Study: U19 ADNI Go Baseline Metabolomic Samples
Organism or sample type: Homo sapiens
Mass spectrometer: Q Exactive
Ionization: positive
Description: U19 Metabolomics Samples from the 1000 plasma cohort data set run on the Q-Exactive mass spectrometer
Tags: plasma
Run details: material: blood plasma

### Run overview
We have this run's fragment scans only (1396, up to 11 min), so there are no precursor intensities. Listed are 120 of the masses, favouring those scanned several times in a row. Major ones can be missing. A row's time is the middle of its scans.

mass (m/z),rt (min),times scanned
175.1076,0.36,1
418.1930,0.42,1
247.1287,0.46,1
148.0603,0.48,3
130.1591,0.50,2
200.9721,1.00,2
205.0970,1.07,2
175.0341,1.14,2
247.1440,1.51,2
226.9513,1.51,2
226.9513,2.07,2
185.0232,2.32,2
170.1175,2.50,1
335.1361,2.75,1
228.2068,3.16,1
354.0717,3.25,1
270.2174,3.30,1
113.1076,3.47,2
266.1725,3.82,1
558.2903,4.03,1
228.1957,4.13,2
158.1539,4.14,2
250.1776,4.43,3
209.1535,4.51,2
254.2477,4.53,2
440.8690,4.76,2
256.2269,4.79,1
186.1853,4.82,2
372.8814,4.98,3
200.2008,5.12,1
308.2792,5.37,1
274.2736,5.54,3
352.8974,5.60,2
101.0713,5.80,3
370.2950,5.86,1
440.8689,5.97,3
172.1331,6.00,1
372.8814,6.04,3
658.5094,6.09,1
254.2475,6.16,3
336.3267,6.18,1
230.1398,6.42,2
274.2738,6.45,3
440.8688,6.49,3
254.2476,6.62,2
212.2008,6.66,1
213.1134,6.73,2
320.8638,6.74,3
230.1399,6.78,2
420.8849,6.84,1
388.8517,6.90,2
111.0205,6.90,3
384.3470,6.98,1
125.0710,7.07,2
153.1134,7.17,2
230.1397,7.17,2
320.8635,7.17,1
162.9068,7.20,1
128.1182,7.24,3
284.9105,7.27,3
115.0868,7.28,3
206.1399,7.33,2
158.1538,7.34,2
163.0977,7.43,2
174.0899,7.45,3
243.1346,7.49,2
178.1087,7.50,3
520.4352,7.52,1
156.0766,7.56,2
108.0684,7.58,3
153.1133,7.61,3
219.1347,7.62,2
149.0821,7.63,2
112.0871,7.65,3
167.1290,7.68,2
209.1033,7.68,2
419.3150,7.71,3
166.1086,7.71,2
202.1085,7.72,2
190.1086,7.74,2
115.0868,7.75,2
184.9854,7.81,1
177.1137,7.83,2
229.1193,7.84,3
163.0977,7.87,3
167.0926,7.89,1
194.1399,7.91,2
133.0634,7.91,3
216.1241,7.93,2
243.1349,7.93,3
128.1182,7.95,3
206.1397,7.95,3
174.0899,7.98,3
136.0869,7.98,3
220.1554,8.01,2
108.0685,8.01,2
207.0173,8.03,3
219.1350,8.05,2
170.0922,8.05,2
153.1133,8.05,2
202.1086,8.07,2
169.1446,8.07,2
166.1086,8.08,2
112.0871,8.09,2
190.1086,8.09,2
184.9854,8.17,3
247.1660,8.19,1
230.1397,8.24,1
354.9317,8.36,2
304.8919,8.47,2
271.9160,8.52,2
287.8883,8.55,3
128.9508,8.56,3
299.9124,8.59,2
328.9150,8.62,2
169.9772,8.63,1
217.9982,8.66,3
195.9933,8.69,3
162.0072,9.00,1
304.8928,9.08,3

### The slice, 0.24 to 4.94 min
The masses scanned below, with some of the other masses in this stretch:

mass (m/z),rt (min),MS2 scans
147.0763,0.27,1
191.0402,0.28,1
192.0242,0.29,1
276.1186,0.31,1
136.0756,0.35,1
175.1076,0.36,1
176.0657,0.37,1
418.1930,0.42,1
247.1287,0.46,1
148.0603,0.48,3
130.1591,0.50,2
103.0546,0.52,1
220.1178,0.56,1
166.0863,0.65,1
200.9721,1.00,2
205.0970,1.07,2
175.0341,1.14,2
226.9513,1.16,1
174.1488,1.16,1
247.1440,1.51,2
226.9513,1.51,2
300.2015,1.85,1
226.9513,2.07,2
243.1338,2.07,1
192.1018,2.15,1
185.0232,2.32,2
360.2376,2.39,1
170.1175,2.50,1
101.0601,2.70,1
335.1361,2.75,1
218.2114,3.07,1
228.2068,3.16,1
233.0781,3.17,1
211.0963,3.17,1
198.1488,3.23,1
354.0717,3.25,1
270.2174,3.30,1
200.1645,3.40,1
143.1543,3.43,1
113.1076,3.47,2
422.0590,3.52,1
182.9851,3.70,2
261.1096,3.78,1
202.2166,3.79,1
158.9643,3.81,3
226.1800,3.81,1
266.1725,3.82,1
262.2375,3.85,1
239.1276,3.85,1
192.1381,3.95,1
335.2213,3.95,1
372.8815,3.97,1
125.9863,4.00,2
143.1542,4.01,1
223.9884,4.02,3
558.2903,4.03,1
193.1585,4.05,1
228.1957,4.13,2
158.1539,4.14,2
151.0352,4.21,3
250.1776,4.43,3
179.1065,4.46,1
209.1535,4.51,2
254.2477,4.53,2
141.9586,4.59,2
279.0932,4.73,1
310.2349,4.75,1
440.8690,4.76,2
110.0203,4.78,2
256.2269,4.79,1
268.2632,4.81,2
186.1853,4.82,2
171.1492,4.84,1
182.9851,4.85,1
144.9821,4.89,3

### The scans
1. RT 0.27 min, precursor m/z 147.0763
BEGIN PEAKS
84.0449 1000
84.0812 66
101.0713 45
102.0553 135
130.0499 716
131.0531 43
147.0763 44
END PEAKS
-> [M+H]+ of Glutamine (C5H10N2O3); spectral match. N=C(O)CCC(N)C(=O)O.
Peaks: 84.0449: C4H6NO+ (CH5NO2 lost); 101.0713: C4H9N2O+ (CH2O2 lost); 102.0553: C4H8NO2+ (CH3NO lost); 130.0499: C5H8NO3+ (NH3 lost); 147.0763: C5H11N2O3+ (precursor)

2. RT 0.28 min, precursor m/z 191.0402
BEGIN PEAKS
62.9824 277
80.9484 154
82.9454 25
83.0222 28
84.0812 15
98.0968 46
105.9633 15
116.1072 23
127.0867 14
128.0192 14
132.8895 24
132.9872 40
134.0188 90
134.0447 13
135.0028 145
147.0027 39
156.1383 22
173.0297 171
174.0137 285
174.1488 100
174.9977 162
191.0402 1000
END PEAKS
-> Comes out with scan 1, and together they fit one molecule, C5H10N2O3, as [M+H]+ there and [M+2Na-H]+ here. Going by this scan only: Neutral losses: NH3 to 174.0137, H2O to 173.0297.

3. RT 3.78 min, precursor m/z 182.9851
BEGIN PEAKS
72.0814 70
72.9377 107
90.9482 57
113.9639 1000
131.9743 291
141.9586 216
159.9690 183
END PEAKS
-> Likely inorganic or metal-containing ion.

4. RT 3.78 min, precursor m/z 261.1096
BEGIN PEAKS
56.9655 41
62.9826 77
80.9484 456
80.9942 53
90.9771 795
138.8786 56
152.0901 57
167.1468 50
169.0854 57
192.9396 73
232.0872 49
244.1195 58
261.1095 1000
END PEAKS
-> Composition C13H18NaO4+; not identified further. Another ion of the same compound would help confirm this. Much of the strong signal is not assigned to this ion.

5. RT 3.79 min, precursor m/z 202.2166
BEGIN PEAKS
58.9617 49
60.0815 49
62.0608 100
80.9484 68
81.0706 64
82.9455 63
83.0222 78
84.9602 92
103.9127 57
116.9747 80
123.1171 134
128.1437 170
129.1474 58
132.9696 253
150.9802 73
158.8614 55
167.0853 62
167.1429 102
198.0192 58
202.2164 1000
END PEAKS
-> Composition C12H28NO+; not identified further. This scan alone may not settle the call.

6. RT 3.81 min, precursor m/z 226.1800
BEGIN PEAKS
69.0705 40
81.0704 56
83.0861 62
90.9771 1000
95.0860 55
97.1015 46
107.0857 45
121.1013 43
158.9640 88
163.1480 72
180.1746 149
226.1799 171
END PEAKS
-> Ion formula probably C13H24NO2+. Much of the strong signal is not assigned to this ion.

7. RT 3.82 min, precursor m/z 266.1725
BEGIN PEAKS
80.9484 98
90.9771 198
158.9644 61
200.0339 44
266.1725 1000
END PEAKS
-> Composition C13H25NNaO3+; not identified further. Another ion of the same compound would help confirm this.

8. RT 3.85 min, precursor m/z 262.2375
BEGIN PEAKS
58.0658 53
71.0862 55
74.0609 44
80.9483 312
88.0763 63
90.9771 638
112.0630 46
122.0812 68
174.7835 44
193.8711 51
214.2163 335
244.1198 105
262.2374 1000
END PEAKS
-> Ion formula probably C14H32NO3+. This scan alone may not settle the call.

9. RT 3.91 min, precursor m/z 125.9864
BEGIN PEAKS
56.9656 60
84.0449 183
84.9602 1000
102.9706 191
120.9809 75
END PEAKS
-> Reads as calcium adduct ion (CaC3H4NO2+).

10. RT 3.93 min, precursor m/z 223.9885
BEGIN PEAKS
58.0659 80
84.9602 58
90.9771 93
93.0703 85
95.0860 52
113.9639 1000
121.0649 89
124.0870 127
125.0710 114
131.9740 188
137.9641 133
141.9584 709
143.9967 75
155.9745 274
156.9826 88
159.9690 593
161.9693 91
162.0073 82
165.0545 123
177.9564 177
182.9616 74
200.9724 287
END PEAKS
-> Likely inorganic or metal-containing ion.

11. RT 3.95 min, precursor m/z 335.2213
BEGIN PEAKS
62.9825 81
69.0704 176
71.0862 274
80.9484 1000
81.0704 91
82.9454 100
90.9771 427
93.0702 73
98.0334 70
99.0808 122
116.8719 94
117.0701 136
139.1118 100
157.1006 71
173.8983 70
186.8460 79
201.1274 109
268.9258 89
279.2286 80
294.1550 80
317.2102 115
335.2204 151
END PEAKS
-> C20H31O4+; most likely C20H30O4 as [M+H]+. No structure assigned. Much of the strong signal is not assigned to this ion.

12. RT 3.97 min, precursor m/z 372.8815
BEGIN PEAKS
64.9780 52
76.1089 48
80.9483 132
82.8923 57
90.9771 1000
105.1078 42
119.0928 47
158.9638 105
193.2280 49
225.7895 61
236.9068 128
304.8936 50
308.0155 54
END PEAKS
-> Likely inorganic or metal-containing ion.

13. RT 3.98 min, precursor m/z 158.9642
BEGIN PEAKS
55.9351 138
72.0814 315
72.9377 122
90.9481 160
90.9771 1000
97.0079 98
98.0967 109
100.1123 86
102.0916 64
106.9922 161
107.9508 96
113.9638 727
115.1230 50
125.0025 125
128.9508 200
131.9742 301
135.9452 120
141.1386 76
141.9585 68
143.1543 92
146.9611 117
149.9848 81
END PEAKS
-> Likely salt cluster ion.

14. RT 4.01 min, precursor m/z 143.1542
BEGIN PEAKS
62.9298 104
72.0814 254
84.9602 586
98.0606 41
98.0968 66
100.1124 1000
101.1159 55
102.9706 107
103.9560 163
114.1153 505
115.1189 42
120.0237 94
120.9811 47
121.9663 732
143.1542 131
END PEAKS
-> C8H19N2+; most likely C8H18N2 as [M+H]+. No structure assigned.
Peaks: 72.0814: C4H10N+ (C4H9N lost); 98.0968: C6H12N+ (C2H7N lost); 100.1124: C6H14N+ (C2H5N lost); 143.1542: C8H19N2+ (precursor)

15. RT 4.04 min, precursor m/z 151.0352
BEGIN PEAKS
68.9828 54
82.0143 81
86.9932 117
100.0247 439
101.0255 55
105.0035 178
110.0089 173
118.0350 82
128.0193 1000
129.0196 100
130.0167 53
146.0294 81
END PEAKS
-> Reads as magnesium adduct ion (MgC5H7N2O2+).

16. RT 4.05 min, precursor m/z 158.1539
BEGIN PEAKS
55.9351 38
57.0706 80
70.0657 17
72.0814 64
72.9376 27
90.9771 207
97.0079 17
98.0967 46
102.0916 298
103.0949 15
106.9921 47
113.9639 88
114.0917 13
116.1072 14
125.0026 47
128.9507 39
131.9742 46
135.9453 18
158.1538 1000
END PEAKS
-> C9H20NO+; most likely C9H19NO as [M+H]+. No structure assigned.

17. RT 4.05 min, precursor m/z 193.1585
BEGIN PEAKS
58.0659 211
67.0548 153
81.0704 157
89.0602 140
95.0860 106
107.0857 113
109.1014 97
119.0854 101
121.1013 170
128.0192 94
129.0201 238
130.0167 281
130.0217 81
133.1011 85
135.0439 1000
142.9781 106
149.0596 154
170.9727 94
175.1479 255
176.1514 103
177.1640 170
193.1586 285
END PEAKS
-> Composition C13H21O+; not identified further. Possibly formed in the source. Much of the strong signal is not assigned to this ion.

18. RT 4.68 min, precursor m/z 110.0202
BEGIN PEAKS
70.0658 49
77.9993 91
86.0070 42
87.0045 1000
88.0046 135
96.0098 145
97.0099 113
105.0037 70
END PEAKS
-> Likely inorganic or metal-containing ion. This scan alone may not settle the call.

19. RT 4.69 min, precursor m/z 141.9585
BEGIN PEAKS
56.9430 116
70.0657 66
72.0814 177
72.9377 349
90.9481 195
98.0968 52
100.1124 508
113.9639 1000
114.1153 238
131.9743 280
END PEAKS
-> Likely inorganic or metal-containing ion.

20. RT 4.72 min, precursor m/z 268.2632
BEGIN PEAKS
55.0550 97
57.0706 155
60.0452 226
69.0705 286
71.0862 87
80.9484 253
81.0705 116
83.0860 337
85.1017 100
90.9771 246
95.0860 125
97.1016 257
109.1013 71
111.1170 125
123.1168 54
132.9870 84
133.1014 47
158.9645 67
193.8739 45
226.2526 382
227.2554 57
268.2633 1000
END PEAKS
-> Ion formula probably C17H34NO+.
Peaks: 55.0550: C4H7+; 57.0706: C4H9+; 60.0452: C2H6NO+; 69.0705: C5H9+ (C12H25NO lost); 71.0862: C5H11+ (C12H23NO lost); 81.0705: C6H9+ (C11H25NO lost); 83.0860: C6H11+ (C11H23NO lost); 85.1017: C6H13+ (C11H21NO lost); 95.0860: C7H11+ (C10H23NO lost); 97.1016: C7H13+ (C10H21NO lost); 109.1013: C8H13+ (C9H21NO lost); 111.1170: C8H15+ (C9H19NO lost); 123.1168: C9H15+ (C8H19NO lost); 133.1014: C10H13+; 226.2526: C15H32N+ (C2H2O lost); 268.2633: C17H34NO+ (precursor)

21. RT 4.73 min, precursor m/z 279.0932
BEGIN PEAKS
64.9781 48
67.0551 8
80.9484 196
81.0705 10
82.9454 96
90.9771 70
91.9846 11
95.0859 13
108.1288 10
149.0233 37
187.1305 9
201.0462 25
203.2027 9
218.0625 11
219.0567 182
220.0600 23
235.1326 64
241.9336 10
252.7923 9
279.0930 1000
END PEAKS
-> Composition C18H16OP+; not identified further. This scan alone may not settle the call.

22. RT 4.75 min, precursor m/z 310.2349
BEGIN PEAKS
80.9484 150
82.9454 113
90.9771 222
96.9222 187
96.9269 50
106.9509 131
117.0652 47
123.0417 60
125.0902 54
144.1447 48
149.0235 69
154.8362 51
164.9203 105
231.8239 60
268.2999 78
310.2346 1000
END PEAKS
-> Composition C16H33NNaO3+; not identified further. Another ion of the same compound would help confirm this.

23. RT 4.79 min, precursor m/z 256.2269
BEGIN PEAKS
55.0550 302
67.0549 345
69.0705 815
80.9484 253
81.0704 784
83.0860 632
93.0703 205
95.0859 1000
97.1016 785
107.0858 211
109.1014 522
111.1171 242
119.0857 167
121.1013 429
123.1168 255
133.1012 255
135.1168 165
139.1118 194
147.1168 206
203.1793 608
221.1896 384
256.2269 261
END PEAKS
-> C15H30NO2+; most likely C15H26O2 as [M+NH4]+. No structure assigned.
Peaks: 55.0550: C4H7+; 67.0549: C5H7+ (C10H23NO2 lost); 69.0705: C5H9+ (C10H21NO2 lost); 81.0704: C6H9+ (C9H21NO2 lost); 83.0860: C6H11+ (C9H19NO2 lost); 93.0703: C7H9+; 95.0859: C7H11+ (C8H19NO2 lost); 97.1016: C7H13+ (C8H17NO2 lost); 107.0858: C8H11+; 109.1014: C8H13+ (C7H17NO2 lost); 111.1171: C8H15+ (C7H15NO2 lost); 119.0857: C9H11+; 121.1013: C9H13+; 123.1168: C9H15+ (C6H15NO2 lost); 133.1012: C10H13+; 135.1168: C10H15+; 139.1118: C9H15O+ (C6H15NO lost); 203.1793: C15H23+ (2 H2O + NH3 lost); 221.1896: C15H25O+ (H2O + NH3 lost); 256.2269: C15H30NO2+ (precursor)

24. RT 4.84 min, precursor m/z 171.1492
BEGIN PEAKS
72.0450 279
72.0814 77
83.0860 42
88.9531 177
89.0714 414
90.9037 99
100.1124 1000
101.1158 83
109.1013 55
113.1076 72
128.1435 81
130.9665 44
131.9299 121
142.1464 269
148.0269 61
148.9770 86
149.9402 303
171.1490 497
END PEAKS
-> C9H19N2O+; most likely C9H18N2O as [M+H]+. No structure assigned.
Peaks: 72.0450: C3H6NO+ (C6H13N lost); 72.0814: C4H10N+ (C5H9NO lost); 83.0860: C6H11+ (C3H8N2O lost); 89.0714: C3H9N2O+ (C6H10 lost); 100.1124: C6H14N+ (C3H5NO lost); 109.1013: C8H13+ (CH6N2O lost); 113.1076: C6H13N2+ (C3H6O lost); 128.1435: C8H18N+ (HNCO lost); 171.1490: C9H19N2O+ (precursor)
Candidates for C9H18N2O [M+H]+, with the chance of each: 2-amino-N-cyclohexylpropanamide, CC(N)C(=O)NC1CCCCC1, p=21%; none of these, p=79%

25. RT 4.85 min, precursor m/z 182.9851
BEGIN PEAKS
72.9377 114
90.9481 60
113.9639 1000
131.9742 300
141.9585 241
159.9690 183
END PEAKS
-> Likely inorganic or metal-containing ion.

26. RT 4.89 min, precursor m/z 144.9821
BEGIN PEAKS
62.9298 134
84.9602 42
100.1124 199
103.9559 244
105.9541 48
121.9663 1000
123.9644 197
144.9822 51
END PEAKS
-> Likely inorganic or metal-containing ion.

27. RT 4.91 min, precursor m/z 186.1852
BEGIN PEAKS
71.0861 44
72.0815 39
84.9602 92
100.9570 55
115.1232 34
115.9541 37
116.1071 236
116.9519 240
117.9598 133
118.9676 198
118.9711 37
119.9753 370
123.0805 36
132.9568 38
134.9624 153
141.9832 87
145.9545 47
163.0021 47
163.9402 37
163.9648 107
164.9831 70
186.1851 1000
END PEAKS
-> C11H24NO+; most likely C11H23NO as [M+H]+. No structure assigned.

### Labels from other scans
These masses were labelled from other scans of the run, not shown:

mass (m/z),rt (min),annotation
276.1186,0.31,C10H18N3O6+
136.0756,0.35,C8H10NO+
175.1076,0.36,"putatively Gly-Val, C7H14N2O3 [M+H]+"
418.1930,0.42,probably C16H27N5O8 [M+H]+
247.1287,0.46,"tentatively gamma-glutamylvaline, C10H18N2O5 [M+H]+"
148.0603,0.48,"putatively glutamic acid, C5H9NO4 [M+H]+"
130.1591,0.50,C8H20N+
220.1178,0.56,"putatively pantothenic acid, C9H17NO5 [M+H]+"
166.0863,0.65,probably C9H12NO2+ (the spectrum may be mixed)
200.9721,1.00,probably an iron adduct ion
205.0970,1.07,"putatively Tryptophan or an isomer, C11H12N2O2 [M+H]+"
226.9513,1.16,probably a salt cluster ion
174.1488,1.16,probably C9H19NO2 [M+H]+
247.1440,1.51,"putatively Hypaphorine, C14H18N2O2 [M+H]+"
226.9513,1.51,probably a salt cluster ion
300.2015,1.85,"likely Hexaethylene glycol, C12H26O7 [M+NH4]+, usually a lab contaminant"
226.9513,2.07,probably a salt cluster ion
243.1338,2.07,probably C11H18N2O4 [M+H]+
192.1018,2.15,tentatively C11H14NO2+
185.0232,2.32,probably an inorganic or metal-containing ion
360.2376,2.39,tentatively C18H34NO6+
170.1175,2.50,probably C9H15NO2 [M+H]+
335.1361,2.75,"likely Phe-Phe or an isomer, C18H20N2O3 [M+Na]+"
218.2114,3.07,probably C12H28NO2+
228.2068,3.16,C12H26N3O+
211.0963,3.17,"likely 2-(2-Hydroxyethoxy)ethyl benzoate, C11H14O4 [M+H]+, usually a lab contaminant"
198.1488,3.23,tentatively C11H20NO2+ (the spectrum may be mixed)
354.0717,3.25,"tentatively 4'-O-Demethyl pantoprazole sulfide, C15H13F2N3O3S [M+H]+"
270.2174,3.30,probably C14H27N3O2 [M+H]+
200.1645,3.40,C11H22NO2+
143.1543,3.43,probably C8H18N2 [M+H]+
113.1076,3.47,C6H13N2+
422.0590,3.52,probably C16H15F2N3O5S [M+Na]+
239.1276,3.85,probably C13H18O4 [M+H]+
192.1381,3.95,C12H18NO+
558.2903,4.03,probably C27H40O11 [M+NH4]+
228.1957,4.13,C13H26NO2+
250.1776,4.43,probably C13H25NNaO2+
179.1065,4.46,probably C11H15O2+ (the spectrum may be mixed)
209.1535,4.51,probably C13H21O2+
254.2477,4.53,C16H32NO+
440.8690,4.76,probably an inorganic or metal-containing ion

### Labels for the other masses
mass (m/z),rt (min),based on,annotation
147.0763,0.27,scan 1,"putatively Glutamine, C5H10N2O3 [M+H]+"
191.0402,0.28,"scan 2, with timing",probably [M+2Na-H]+ of the molecule that gives 147.0763 (putatively Glutamine)
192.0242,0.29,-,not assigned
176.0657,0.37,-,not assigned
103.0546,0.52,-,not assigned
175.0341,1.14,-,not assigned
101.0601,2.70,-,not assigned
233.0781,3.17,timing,"probably [M+Na]+ of the molecule that gives 211.0963 (likely 2-(2-Hydroxyethoxy)ethyl benzoate), usually a lab contaminant"
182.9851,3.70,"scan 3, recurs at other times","probably an inorganic or metal-containing ion (perhaps background, or a peak's tail)"
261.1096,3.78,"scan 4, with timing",probably [M+Na]+ of the molecule that gives 239.1276 (C13H18O4)
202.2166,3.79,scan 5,probably C12H28NO+
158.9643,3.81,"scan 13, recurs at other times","probably a salt cluster ion (perhaps background, or a peak's tail)"
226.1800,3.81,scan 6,tentatively C13H24NO2+ (the spectrum may be mixed)
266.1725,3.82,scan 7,probably C13H25NNaO3+
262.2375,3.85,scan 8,tentatively C14H32NO3+
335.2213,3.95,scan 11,probably C20H30O4 [M+H]+ (the spectrum may be mixed)
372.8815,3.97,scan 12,probably an inorganic or metal-containing ion
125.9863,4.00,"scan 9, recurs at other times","probably a calcium adduct ion (perhaps background, or a peak's tail)"
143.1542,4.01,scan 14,probably C8H18N2 [M+H]+
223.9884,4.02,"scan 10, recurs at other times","probably an inorganic or metal-containing ion (perhaps background, or a peak's tail)"
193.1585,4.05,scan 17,probably C13H21O+ (the spectrum may be mixed)
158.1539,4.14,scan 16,probably C9H19NO [M+H]+
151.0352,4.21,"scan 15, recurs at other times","probably a magnesium adduct ion (perhaps background, or a peak's tail)"
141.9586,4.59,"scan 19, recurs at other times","probably an inorganic or metal-containing ion (perhaps background, or a peak's tail)"
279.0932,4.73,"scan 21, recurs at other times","probably C18H16OP+ (perhaps background, or a peak's tail)"
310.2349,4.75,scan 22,probably C16H33NNaO3+
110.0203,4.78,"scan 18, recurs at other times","probably an inorganic or metal-containing ion (perhaps background, or a peak's tail)"
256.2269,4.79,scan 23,probably C15H26O2 [M+NH4]+
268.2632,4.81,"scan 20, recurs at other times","tentatively C17H34NO+ (perhaps background, or a peak's tail)"
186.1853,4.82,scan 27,probably C11H23NO [M+H]+
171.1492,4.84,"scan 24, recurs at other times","probably C9H18N2O [M+H]+ (perhaps background, or a peak's tail)"
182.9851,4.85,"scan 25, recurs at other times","probably an inorganic or metal-containing ion (perhaps background, or a peak's tail)"
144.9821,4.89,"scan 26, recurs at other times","probably an inorganic or metal-containing ion (perhaps background, or a peak's tail)"

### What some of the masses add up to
- At 0.27 min, 2 masses probably come from one molecule, putatively Glutamine (C5H10N2O3): 147.0763 [M+H]+ and 191.0402 [M+2Na-H]+.
- At 3.17 min, 2 masses probably come from one molecule, likely 2-(2-Hydroxyethoxy)ethyl benzoate (C11H14O4), usually a lab contaminant: 211.0963 [M+H]+ and 233.0781 [M+Na]+.
- At 3.85 min, 2 masses probably come from one molecule, C13H18O4: 239.1276 [M+H]+ and 261.1096 [M+Na]+.